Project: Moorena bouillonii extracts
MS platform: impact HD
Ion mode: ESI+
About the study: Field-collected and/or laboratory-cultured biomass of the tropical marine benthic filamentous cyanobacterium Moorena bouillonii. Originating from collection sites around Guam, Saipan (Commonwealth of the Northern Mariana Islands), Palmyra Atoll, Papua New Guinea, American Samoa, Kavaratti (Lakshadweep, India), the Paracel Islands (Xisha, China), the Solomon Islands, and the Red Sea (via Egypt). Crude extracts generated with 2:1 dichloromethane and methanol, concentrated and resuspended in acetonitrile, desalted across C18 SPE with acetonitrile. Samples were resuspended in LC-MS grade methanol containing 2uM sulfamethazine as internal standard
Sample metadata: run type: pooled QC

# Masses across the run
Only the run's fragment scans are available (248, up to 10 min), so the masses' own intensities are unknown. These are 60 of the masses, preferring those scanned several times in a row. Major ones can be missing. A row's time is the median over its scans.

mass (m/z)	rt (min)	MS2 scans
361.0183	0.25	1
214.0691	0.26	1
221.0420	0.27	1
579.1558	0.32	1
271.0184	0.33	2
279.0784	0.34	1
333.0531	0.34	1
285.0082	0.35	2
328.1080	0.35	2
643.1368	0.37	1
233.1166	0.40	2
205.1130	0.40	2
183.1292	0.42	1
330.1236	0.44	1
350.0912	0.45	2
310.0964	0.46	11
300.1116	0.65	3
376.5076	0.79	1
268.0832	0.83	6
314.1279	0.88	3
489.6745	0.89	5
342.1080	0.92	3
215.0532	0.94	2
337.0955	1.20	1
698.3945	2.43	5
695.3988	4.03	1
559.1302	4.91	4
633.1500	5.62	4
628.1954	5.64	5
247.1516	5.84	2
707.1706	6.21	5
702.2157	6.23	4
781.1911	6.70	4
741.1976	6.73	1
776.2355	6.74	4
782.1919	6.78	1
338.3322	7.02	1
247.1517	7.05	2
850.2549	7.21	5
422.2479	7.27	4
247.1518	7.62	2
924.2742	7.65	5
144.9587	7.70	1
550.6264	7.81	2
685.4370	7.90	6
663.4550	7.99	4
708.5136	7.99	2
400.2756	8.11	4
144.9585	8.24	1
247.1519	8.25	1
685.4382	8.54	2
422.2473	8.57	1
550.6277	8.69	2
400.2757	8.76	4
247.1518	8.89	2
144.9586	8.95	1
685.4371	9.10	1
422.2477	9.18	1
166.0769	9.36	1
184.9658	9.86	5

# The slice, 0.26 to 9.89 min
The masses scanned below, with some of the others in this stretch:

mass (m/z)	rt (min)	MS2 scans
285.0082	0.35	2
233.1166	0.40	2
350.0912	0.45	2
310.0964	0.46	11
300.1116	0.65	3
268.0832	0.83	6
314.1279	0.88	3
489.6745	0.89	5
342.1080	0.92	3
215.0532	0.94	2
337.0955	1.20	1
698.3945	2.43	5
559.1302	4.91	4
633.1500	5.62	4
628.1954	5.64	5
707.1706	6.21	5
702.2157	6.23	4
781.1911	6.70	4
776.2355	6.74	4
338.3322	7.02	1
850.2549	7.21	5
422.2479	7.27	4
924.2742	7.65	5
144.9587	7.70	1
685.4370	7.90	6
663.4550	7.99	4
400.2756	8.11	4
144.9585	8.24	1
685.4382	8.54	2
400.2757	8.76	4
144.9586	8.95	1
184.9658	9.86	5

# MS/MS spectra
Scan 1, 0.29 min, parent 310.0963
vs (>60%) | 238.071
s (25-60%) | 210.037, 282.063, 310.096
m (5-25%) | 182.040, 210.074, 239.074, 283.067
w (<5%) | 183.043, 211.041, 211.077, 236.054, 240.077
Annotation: Candidate ion formulas, none certain: C11H20NO7S+, score 0.09. Neutral losses: C2H4 to 282.063.

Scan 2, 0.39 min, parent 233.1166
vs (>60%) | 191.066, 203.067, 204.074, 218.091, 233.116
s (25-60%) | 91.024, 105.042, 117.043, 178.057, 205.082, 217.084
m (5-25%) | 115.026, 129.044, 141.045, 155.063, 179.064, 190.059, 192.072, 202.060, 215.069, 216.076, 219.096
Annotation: Unknown.

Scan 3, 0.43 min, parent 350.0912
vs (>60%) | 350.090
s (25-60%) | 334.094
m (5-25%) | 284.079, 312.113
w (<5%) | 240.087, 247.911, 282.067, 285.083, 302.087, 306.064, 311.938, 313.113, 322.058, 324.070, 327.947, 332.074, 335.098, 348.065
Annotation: Candidate ion formulas, none certain: C13H20NO8S+, score 0.51. Assuming C13H20NO8S+: assigned product ions: 322.058 C11H16NO8S+, 306.064 C11H16NO7S+, 302.087 C12H16NO8+, 284.079 C9H18NO7S+, 240.087 C11H14NO5+.

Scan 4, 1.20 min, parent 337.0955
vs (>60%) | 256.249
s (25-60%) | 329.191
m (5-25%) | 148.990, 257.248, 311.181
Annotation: Ion formula probably C16H18ClN2O4+.

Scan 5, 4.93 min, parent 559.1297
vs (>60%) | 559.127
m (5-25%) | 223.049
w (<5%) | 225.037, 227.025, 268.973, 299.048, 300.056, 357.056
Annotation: Ion formula probably C26H25ClN6NaO3S+. A better scan would help confirm this.
Ranked candidates for C26H25ClN6O3S [M+Na]+:
8% N#CCCN(C1CCCC1)S(=O)(=O)c1ccc(Nc2ncc3c(n2)-c2ccc(Cl)cc2NC(=O)C3)cc1
3% [C-]#[N+]CCN(C1CCCC1)S(=O)(=O)c1ccc(Nc2ncc3c(n2)-c2ccc(Cl)cc2NC(=O)C3)cc1
89% not listed
Peaks:
225.037 C14H9OS+
559.127 precursor

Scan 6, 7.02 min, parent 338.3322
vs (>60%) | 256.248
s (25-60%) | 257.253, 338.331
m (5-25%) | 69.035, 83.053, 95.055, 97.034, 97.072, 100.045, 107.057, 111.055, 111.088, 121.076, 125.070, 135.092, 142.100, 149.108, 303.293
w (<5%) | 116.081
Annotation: Low-mass fragments fit 121.076 C7H9N2+.

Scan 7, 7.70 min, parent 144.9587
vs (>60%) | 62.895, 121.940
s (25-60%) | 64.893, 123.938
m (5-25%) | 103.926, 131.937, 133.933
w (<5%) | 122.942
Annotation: Reads as inorganic or metal-containing ion.

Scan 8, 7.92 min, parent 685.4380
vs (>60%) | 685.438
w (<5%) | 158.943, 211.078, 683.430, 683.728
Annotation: Composition C42H63NaO4P+; not identified further. Another ion of the same compound would help confirm this.

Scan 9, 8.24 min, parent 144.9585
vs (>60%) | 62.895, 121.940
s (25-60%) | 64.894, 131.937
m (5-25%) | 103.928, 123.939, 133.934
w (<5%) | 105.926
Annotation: Reads as inorganic or metal-containing ion.

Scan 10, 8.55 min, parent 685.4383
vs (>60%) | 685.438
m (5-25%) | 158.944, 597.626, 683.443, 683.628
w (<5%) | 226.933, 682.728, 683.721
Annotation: Composition C42H63NaO4P+; not identified further. Another ion of the same compound would help confirm this.

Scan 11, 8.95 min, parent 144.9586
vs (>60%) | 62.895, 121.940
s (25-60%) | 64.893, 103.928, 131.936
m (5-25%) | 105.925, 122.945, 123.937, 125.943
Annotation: Reads as inorganic or metal-containing ion.

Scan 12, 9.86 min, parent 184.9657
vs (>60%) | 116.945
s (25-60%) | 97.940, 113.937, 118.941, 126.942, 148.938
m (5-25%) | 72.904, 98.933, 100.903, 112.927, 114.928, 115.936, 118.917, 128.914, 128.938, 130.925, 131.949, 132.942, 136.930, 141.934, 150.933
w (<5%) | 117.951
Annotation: Reads as inorganic or metal-containing ion.

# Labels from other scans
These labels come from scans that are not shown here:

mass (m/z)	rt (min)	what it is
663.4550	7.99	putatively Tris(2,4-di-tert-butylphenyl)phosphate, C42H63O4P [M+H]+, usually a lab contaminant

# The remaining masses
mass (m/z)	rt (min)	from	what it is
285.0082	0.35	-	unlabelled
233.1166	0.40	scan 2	unlabelled
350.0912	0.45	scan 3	unlabelled
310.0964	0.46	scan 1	unlabelled
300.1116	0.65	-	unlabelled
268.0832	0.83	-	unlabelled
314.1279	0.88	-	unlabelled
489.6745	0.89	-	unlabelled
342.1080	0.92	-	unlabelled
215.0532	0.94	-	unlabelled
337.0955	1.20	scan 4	tentatively C16H18ClN2O4+
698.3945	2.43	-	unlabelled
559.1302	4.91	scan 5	tentatively C26H25ClN6NaO3S+
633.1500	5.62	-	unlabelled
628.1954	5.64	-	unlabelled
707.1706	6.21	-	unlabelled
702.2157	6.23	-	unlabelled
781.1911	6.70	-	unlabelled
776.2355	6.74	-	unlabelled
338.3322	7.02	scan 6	unlabelled
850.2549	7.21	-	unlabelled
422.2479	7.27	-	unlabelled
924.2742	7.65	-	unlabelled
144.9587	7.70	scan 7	probably an inorganic or metal-containing ion
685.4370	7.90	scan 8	probably C42H63NaO4P+
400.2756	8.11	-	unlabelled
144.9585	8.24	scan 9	probably an inorganic or metal-containing ion
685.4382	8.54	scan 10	probably C42H63NaO4P+
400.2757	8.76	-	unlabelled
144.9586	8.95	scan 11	probably an inorganic or metal-containing ion
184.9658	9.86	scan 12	probably an inorganic or metal-containing ion